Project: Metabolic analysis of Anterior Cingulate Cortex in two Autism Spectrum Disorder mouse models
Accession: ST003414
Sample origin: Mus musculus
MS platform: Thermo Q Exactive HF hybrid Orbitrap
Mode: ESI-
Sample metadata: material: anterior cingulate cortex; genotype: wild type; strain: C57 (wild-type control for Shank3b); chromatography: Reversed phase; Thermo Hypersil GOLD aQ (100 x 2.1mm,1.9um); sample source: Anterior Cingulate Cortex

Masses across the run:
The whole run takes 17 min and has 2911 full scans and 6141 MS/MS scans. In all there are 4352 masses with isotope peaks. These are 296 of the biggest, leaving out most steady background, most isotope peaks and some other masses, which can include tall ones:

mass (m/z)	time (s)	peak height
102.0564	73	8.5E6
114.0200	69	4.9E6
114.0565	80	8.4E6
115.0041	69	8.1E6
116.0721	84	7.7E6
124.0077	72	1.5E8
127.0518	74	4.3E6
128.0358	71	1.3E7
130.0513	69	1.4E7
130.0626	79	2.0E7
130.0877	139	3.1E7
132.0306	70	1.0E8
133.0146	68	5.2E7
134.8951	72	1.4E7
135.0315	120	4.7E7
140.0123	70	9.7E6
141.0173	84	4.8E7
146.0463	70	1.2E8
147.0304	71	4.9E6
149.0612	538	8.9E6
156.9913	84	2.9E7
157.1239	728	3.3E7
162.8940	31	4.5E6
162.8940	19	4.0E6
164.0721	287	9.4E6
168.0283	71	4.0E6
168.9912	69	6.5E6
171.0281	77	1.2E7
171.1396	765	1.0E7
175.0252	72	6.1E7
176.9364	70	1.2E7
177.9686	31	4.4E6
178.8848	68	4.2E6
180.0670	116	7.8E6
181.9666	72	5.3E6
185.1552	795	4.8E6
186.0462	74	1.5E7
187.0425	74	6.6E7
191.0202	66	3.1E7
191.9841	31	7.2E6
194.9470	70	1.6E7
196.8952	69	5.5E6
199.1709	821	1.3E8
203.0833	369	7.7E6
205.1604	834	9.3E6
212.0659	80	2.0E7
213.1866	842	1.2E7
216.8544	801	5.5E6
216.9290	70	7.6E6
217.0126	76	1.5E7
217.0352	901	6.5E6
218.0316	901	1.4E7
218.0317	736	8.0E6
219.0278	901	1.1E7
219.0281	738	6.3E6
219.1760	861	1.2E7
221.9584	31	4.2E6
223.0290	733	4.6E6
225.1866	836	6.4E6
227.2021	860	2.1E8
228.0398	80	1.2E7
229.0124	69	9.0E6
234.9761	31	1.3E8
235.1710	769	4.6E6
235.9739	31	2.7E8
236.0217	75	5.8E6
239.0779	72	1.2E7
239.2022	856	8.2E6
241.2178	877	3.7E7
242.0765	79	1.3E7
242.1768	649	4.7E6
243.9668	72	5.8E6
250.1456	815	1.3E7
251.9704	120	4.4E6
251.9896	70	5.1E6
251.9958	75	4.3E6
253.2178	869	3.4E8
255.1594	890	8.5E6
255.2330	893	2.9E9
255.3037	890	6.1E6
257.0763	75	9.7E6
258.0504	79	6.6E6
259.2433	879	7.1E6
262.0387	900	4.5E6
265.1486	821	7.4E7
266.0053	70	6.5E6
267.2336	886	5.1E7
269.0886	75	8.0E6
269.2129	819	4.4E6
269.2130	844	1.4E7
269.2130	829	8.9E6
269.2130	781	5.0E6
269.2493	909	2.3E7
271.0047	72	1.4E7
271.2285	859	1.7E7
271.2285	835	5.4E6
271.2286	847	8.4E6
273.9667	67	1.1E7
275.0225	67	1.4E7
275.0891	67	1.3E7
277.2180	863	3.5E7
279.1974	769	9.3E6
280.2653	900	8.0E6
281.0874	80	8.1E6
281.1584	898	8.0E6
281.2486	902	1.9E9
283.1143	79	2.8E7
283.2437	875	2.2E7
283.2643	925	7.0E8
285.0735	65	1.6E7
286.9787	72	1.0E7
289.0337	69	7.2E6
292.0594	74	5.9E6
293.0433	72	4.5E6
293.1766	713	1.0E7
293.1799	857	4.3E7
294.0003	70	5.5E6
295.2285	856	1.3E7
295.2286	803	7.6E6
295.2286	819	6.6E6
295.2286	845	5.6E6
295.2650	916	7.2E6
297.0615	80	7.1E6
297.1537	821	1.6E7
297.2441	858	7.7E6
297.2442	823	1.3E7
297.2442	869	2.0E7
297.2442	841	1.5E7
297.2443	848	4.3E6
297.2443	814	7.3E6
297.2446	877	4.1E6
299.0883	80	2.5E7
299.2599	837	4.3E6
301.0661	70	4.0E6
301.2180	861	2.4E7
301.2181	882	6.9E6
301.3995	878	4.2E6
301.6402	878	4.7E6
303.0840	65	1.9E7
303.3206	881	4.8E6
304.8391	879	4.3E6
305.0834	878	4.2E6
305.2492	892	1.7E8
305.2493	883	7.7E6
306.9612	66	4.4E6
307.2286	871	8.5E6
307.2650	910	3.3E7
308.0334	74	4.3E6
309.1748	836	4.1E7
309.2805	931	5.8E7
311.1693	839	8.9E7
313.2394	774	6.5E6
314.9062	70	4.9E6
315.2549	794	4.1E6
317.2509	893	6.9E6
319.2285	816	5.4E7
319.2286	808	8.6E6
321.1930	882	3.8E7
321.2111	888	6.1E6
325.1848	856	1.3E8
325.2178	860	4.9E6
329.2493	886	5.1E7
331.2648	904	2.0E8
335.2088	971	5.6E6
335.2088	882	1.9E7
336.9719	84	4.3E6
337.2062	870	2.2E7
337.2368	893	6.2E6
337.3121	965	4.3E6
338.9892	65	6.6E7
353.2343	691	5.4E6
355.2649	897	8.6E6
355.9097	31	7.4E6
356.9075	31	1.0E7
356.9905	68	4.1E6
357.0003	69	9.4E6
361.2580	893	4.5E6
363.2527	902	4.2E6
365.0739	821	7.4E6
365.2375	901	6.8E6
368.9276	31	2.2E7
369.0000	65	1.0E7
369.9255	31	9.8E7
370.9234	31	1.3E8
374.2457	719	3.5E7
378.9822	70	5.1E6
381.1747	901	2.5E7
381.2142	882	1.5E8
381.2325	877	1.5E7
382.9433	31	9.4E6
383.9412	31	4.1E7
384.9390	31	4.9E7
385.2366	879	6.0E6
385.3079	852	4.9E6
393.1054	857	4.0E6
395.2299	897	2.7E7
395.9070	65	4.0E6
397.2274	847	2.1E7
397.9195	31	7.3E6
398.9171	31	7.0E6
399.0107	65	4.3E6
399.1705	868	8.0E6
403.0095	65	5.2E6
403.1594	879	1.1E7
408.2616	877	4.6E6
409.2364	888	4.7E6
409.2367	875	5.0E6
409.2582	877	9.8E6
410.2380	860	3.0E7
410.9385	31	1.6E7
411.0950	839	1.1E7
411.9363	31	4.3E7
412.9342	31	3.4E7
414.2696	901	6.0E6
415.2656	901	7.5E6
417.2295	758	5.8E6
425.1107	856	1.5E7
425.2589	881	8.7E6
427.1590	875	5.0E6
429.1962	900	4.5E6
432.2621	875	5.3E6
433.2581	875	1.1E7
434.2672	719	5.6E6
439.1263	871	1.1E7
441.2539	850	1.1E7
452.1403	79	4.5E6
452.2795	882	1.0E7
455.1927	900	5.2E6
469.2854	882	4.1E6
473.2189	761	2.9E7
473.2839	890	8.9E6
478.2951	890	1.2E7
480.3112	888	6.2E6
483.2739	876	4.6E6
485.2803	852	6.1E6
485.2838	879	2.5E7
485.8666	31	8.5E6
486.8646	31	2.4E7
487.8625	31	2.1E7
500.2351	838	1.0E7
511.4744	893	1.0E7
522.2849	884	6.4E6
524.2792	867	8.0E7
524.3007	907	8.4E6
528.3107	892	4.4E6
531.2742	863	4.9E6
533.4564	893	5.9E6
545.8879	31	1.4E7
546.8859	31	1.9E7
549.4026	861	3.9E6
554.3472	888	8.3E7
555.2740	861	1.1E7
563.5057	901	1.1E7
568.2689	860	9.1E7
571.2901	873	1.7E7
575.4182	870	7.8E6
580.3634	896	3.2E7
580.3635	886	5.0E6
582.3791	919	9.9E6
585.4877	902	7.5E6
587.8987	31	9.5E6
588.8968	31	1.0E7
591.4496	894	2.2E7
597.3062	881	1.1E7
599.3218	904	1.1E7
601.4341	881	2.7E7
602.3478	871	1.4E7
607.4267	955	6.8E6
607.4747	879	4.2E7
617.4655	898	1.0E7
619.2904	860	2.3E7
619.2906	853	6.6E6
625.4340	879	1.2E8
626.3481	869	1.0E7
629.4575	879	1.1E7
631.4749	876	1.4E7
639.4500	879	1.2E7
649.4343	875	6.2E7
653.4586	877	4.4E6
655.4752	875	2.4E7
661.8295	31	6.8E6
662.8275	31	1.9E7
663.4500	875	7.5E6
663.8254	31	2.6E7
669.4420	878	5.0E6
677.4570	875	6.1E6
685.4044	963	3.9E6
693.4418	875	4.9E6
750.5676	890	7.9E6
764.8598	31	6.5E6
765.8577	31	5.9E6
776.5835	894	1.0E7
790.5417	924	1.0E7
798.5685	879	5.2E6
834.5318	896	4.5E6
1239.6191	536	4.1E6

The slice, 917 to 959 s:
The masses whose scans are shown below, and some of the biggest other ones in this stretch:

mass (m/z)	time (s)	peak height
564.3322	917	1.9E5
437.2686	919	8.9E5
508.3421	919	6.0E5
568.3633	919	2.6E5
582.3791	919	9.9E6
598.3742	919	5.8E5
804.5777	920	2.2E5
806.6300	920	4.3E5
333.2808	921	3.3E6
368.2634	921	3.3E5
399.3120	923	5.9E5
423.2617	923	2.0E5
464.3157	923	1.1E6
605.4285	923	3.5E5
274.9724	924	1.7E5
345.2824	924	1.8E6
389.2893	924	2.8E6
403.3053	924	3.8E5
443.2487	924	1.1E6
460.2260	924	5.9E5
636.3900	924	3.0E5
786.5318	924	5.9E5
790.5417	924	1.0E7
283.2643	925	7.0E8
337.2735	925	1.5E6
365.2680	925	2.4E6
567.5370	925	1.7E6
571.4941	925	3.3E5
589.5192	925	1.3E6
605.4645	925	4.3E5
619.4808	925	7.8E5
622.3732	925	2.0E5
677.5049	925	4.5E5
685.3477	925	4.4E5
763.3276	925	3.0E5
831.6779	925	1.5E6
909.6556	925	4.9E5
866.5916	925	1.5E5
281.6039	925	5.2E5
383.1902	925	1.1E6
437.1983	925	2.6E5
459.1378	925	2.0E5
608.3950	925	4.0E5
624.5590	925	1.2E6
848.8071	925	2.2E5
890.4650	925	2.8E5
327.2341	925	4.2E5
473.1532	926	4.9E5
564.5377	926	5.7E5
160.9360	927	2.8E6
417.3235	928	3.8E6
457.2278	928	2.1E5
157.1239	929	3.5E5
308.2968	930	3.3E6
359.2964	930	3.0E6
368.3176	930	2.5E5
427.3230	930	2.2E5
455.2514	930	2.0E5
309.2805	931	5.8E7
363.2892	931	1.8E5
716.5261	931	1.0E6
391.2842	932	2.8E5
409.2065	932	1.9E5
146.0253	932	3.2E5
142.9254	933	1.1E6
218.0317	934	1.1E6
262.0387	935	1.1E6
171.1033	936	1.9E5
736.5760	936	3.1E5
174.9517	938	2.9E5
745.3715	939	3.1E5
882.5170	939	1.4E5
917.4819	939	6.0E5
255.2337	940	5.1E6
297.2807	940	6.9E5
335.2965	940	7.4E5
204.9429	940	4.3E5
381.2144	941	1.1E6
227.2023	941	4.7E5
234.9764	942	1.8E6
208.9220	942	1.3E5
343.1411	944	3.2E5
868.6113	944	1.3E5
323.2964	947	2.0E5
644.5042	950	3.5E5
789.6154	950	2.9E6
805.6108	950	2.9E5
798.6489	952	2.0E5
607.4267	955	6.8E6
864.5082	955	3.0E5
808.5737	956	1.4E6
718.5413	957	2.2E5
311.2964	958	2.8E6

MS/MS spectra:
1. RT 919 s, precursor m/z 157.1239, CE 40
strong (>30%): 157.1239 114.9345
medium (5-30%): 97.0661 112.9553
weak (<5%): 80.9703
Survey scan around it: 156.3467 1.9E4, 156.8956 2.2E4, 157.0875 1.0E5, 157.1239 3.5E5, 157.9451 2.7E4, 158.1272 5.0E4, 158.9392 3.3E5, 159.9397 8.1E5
Best ion formula, uncertain: C9H17O2-.

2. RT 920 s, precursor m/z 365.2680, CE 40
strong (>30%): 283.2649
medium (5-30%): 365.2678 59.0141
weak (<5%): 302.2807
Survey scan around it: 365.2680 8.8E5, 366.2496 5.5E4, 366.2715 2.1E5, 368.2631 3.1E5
Best ion formula, uncertain: C20H38NaO4-. Another ion of the same compound would help confirm this.
Annotated peaks:
  m/z 59.0141 C2H3O2-
  m/z 283.2649 C18H35O2- loss of C2H3NaO2
  m/z 365.2678 precursor

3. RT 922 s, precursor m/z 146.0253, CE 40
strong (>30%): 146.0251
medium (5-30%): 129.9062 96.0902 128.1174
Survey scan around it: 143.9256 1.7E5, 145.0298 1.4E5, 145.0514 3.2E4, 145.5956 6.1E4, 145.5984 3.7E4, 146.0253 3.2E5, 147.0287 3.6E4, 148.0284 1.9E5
Ion C8H4NO2-, likely [M-H]- of C8H5NO2; structure open.

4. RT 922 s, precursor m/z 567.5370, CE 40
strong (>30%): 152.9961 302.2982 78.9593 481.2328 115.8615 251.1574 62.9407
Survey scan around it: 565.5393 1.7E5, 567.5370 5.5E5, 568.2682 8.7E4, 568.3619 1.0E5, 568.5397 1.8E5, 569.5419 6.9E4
Best ion formula, uncertain: C36H71O4-. A better scan would help confirm this. Much of the strong signal is not assigned to this ion.

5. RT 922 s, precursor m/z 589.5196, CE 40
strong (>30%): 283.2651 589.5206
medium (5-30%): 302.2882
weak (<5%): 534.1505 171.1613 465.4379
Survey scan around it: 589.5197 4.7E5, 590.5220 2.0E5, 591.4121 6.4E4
Best ion formula, uncertain: C36H70NaO4-. Another ion of the same compound would help confirm this.
Annotated peaks:
  m/z 283.2651 C18H35O2-
  m/z 589.5206 precursor

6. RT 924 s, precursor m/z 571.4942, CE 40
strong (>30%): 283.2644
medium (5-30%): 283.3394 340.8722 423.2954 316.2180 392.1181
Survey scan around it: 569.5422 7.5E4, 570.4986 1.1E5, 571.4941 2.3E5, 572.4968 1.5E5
Best ion formula, uncertain: C34H67O6-. A better scan would help confirm this.

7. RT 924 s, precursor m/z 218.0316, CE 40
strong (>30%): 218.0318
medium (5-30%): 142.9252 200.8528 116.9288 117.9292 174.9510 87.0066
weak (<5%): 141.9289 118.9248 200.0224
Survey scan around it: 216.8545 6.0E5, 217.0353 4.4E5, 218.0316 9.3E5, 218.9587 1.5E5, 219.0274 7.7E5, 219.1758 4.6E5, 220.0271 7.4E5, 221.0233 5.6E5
Likely inorganic or metal-containing ion.

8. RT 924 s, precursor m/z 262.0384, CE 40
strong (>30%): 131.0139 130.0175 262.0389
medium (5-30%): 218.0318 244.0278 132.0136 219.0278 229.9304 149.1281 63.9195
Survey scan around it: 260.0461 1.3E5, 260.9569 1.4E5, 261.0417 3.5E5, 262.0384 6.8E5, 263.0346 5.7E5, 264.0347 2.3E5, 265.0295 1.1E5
Likely metal adduct ion.

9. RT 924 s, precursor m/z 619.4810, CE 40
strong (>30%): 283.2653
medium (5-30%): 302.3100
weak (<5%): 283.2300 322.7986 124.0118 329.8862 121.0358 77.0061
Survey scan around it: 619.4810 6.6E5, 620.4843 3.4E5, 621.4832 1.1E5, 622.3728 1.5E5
Candidate ion formulas, none certain: C34H67O9- 0.72. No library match.

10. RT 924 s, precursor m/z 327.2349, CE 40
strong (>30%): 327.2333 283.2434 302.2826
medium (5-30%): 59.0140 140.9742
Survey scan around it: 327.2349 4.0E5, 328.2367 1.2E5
Best ion formula, uncertain: C22H31O2-. Possibly formed in the source.
Annotated peaks:
  m/z 59.0140 C2H3O2-
  m/z 283.2434 C21H31- loss of CO2
  m/z 327.2333 precursor

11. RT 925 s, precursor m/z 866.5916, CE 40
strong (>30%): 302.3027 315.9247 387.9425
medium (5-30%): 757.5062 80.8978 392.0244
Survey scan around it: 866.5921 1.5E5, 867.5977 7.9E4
Ion formula C48H85NO10P-; adduct and structure open. A better scan would help confirm this. Much of the strong signal is not assigned to this ion.

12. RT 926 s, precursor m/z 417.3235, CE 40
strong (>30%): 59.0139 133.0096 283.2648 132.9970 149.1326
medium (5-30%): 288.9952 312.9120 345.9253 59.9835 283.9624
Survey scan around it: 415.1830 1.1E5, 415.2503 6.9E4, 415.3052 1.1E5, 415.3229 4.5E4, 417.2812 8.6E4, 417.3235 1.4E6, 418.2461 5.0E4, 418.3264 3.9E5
Best ion formula, uncertain: C23H45O6-. Much of the strong signal is not assigned to this ion.

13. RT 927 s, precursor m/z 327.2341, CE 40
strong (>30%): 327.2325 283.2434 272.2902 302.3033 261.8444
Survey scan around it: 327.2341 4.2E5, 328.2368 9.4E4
Ion formula C22H31O2-; adduct and structure open. Possibly formed in the source.

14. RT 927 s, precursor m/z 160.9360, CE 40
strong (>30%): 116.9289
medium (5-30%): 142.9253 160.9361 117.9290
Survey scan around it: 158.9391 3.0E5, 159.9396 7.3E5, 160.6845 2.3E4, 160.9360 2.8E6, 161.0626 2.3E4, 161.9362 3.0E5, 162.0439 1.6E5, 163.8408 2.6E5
Likely inorganic or metal-containing ion.

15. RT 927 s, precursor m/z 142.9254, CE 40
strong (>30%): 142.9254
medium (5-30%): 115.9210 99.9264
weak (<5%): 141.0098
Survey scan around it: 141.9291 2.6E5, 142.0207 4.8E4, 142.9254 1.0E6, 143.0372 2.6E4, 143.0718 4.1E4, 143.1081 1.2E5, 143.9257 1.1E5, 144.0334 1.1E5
Best ion formula, uncertain: C3BrN2-. A better scan would help confirm this.

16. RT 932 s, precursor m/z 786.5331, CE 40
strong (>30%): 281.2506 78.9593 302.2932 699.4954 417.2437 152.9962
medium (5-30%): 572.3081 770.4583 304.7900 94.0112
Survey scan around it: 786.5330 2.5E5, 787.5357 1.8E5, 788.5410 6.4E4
[M-H]- of PS 18:1_18:1, C42H78NO10P (rule-based lipid annotation).
Annotated peaks:
  m/z 78.9593 O3P-
  m/z 152.9962 C3H6O5P-

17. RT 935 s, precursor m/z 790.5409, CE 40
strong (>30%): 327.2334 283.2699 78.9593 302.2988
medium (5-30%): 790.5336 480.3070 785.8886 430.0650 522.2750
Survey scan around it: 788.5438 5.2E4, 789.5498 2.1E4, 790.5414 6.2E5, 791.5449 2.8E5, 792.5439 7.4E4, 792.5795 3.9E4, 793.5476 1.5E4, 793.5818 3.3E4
Ion C45H77NO8P-, likely [M-H]- of C45H78NO8P; structure open. Likely class: Glycerophospholipids.
Annotated peaks:
  m/z 78.9593 O3P-
  m/z 327.2334 C22H31O2-
  m/z 522.2750 C28H43O7P-•
  m/z 790.5336 precursor

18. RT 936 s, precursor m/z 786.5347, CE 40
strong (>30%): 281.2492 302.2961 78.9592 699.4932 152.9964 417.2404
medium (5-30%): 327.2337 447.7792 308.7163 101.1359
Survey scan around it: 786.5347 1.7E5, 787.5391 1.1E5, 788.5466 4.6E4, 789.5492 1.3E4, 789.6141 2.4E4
Ion C42H77NO10P-, likely [M-H]- of C42H78NO10P; structure open. Likely class: Glycerophospholipids.
Annotated peaks:
  m/z 78.9592 O3P-
  m/z 152.9964 C3H6O5P-
  m/z 281.2492 C18H33O2-
  m/z 327.2337 C22H31O2-

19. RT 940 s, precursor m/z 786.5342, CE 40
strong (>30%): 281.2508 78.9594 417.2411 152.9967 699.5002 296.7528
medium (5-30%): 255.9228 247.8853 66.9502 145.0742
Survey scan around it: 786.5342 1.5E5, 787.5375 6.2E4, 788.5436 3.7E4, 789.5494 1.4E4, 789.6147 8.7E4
phosphatidylserine; PS 18:1_18:1; C42H78NO10P; [M-H]-.
Annotated peaks:
  m/z 78.9594 O3P-
  m/z 152.9967 C3H6O5P-
  m/z 417.2411 C21H38O6P-
  m/z 699.5002 C39H72O8P- loss of C3H5NO2

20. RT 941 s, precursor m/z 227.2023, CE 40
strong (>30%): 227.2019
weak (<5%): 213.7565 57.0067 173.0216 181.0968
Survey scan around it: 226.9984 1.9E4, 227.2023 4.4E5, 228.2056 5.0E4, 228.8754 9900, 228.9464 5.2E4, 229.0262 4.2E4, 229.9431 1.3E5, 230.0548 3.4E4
Ion formula C14H27O2-; adduct and structure open.

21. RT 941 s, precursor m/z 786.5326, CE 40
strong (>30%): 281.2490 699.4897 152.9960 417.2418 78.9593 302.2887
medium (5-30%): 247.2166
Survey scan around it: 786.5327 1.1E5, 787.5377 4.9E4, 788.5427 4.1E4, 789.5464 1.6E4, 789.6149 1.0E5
Ion C42H77NO10P-, likely [M-H]- of C42H78NO10P; structure open. Likely class: Glycerophospholipids.
Annotated peaks:
  m/z 78.9593 O3P-
  m/z 152.9960 C3H6O5P-
  m/z 281.2490 C18H33O2-
  m/z 417.2418 C21H38O6P-

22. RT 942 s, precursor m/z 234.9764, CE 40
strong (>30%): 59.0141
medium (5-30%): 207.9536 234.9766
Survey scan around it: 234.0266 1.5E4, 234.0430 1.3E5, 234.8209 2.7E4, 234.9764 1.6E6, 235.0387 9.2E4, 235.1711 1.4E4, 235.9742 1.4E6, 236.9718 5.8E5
Candidate ion formulas, none certain: C6H4ClN2O6- 0.11. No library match.

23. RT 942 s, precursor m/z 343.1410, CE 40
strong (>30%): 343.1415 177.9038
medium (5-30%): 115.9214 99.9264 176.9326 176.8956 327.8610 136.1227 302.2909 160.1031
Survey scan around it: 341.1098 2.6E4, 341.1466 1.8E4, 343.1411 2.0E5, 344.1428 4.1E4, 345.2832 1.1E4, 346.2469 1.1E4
Likely metal adduct ion. A better scan would help confirm this.

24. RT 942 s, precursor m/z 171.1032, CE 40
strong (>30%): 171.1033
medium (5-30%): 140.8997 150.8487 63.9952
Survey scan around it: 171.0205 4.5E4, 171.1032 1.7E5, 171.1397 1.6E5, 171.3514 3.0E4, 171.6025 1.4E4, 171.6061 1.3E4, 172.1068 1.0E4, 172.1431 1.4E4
Best ion formula, uncertain: C9H15O3-. The spectrum may be mixed.

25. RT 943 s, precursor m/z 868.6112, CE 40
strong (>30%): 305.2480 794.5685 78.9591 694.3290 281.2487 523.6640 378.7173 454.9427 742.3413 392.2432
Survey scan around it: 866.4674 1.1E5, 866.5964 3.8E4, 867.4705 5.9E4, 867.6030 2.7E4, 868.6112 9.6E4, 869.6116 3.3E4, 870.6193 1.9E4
[M+CH3COO]- of PC 18:1_20:3, C46H84NO8P (rule-based lipid annotation).
Annotated peaks:
  m/z 78.9591 O3P-
  m/z 281.2487 C18H33O2-

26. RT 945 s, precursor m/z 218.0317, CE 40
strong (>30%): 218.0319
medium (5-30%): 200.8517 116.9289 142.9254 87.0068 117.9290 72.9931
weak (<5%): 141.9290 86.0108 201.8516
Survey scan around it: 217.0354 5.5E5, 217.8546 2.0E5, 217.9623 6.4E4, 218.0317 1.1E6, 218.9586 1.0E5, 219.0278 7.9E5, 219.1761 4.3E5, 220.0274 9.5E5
Likely inorganic or metal-containing ion.

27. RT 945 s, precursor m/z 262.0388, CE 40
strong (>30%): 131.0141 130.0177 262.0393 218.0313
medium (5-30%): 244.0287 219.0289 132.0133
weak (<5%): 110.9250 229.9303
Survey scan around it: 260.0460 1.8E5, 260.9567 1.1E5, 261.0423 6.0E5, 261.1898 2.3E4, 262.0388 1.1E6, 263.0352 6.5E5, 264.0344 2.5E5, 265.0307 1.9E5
Likely metal adduct ion.

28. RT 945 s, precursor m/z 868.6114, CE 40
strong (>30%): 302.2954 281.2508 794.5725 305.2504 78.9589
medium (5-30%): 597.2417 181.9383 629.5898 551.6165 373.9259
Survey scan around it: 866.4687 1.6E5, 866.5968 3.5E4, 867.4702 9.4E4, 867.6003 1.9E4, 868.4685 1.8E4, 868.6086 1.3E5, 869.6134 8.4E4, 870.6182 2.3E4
PC 18:1_20:3, C46H84NO8P, [M+CH3COO]-; phosphatidylcholine by its class-specific fragments.
Annotated peaks:
  m/z 78.9589 O3P-
  m/z 305.2504 C20H33O2-
  m/z 551.6165 C38H79O-
  m/z 629.5898 C42H77O3-
  m/z 794.5725 C45H81NO8P- loss of C3H6O2

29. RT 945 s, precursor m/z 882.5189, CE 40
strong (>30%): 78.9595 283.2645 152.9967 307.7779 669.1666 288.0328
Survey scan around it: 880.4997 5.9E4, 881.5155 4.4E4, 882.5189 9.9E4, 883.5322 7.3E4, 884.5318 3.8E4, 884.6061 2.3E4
Best ion formula, uncertain: C46H77NO13P-. A better scan would help confirm this.
Annotated peaks:
  m/z 78.9595 O3P-
  m/z 152.9967 C3H6O5P-
  m/z 283.2645 C18H35O2-

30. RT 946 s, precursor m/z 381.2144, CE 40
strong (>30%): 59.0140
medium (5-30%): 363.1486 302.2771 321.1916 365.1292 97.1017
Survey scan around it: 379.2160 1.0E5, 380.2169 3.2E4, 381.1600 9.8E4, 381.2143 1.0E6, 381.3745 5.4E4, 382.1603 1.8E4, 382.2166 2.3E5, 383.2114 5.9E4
Candidate ion formulas, none certain: C17H33O9- 0.50. Under C17H33O9-: assigned ions: 321.1916 C15H29O7-, 97.1017 C7H13-, 59.0140 C2H3O2-. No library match.

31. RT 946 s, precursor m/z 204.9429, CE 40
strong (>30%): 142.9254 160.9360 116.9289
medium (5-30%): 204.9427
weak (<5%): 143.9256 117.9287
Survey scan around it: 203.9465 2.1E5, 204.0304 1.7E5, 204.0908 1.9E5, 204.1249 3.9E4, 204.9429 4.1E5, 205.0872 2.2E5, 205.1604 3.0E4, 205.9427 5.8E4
Likely inorganic or metal-containing ion.

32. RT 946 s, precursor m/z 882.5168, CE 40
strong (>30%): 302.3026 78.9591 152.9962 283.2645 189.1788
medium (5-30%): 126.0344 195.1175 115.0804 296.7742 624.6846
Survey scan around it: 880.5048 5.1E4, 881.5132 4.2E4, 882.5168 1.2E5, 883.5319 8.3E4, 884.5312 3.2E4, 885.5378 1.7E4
Best ion formula, uncertain: C46H77NO13P-.
Annotated peaks:
  m/z 78.9591 O3P-
  m/z 152.9962 C3H6O5P-
  m/z 195.1175 C15H15-
  m/z 283.2645 C18H35O2-

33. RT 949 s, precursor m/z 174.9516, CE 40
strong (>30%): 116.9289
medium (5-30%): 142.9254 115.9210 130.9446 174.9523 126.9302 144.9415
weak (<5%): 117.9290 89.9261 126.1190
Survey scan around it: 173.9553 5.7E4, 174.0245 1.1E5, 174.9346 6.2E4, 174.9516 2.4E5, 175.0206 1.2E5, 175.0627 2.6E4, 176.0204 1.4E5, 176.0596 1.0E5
Likely inorganic or metal-containing ion.

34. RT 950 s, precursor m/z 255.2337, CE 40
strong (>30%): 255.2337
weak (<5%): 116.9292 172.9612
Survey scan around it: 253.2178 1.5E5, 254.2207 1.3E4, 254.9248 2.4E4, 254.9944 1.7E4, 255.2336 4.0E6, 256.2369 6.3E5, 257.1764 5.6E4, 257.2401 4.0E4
Best ion formula, uncertain: C16H31O2-. A better scan would help confirm this.

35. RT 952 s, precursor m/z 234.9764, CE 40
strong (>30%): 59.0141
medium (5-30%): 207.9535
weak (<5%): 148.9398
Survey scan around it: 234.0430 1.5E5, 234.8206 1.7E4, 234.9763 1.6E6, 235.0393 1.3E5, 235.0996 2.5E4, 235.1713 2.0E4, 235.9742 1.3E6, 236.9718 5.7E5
Candidate ion formulas, none certain: C6H4ClN2O6- 0.11. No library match.

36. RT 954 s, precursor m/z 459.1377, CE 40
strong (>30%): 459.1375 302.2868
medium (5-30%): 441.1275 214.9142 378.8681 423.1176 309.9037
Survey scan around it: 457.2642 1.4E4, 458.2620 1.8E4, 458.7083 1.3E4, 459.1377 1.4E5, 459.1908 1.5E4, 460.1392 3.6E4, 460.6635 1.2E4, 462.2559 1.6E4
Losses from the precursor: H2O to 441.1275, 2 H2O to 423.1176. No confident formula. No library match.

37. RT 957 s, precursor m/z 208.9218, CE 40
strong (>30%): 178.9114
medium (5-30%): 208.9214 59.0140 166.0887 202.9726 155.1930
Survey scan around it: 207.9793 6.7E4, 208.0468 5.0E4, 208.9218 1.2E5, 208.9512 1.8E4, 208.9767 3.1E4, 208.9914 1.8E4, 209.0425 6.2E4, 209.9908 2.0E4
Losses from the precursor: CH2O to 178.9114. No confident formula. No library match. The spectrum may be mixed.

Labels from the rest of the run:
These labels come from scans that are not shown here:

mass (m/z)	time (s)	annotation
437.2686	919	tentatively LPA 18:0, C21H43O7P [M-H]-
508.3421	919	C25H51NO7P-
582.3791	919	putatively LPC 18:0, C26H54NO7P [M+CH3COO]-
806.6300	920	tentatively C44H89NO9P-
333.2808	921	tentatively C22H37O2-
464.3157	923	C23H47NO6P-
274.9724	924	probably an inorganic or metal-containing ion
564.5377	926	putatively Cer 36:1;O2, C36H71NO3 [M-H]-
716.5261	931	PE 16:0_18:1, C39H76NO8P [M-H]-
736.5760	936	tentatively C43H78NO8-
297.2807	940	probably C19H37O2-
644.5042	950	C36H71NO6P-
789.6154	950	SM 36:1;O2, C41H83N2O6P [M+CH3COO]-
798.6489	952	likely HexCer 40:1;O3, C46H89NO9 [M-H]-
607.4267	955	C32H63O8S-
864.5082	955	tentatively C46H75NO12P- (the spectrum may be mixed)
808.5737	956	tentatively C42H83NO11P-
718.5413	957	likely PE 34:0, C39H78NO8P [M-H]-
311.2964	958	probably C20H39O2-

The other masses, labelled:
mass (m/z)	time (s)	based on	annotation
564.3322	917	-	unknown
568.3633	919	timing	probably [M+HCOO]- of the molecule that gives 582.3791 (putatively LPC 18:0)
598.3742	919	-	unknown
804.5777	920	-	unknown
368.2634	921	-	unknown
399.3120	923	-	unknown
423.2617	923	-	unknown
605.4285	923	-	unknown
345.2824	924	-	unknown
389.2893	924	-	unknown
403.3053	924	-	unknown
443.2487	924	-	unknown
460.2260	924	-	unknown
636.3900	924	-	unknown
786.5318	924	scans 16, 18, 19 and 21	PS 18:1_18:1, C42H78NO10P [M-H]-
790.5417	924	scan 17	probably C45H78NO8P [M-H]-
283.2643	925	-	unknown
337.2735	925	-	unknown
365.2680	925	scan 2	tentatively C20H38NaO4-
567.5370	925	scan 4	tentatively C36H71O4- (the spectrum may be mixed)
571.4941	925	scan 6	tentatively C34H67O6-
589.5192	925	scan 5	tentatively C36H70NaO4-
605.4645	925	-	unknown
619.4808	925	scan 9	unknown
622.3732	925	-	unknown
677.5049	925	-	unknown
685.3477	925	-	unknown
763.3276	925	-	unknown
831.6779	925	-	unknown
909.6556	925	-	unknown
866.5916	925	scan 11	probably C48H85NO10P- (the spectrum may be mixed)
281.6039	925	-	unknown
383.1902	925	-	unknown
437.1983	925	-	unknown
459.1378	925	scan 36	unknown
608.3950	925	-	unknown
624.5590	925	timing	probably [M+CH3COO]- of the molecule that gives 564.5377 (putatively Cer 36:1;O2)
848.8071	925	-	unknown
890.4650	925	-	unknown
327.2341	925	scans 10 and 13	tentatively C22H31O2-
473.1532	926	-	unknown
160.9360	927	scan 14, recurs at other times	probably an inorganic or metal-containing ion (perhaps background, or a peak's tail)
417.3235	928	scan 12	tentatively C23H45O6- (the spectrum may be mixed)
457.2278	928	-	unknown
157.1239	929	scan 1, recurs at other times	tentatively C9H17O2- (perhaps background, or a peak's tail)
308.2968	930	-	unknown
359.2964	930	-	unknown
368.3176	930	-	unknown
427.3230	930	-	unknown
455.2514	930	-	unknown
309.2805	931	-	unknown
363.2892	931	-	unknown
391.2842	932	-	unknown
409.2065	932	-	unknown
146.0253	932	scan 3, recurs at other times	probably C8H5NO2 [M-H]- (perhaps background, or a peak's tail)
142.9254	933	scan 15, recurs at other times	tentatively C3BrN2- (perhaps background, or a peak's tail)
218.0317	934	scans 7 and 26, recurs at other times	probably an inorganic or metal-containing ion (perhaps background, or a peak's tail)
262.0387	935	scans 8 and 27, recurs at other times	probably a metal adduct ion (perhaps background, or a peak's tail)
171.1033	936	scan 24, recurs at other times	tentatively C9H15O3- (the spectrum may be mixed) (perhaps background, or a peak's tail)
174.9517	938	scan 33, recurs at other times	probably an inorganic or metal-containing ion (perhaps background, or a peak's tail)
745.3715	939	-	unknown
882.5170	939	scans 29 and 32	tentatively C46H77NO13P-
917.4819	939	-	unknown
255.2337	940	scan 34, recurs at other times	tentatively C16H31O2- (perhaps background, or a peak's tail)
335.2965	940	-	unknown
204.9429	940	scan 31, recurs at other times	probably an inorganic or metal-containing ion (perhaps background, or a peak's tail)
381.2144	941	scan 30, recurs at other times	unknown (perhaps background, or a peak's tail)
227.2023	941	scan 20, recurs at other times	probably C14H27O2- (perhaps background, or a peak's tail)
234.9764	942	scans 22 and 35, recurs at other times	unknown (perhaps background, or a peak's tail)
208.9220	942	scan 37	unknown
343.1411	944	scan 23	probably a metal adduct ion
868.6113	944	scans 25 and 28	PC 18:1_20:3, C46H84NO8P [M+CH3COO]-
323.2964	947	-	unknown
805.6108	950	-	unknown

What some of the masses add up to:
- At 919 s, 2 masses probably come from one molecule, putatively LPC 18:0 (C26H54NO7P): 582.3791 [M+CH3COO]- and 568.3633 [M+HCOO]-.
- At 926 s, 2 masses probably come from one molecule, putatively Cer 36:1;O2 (C36H71NO3): 564.5377 [M-H]- and 624.5590 [M+CH3COO]-.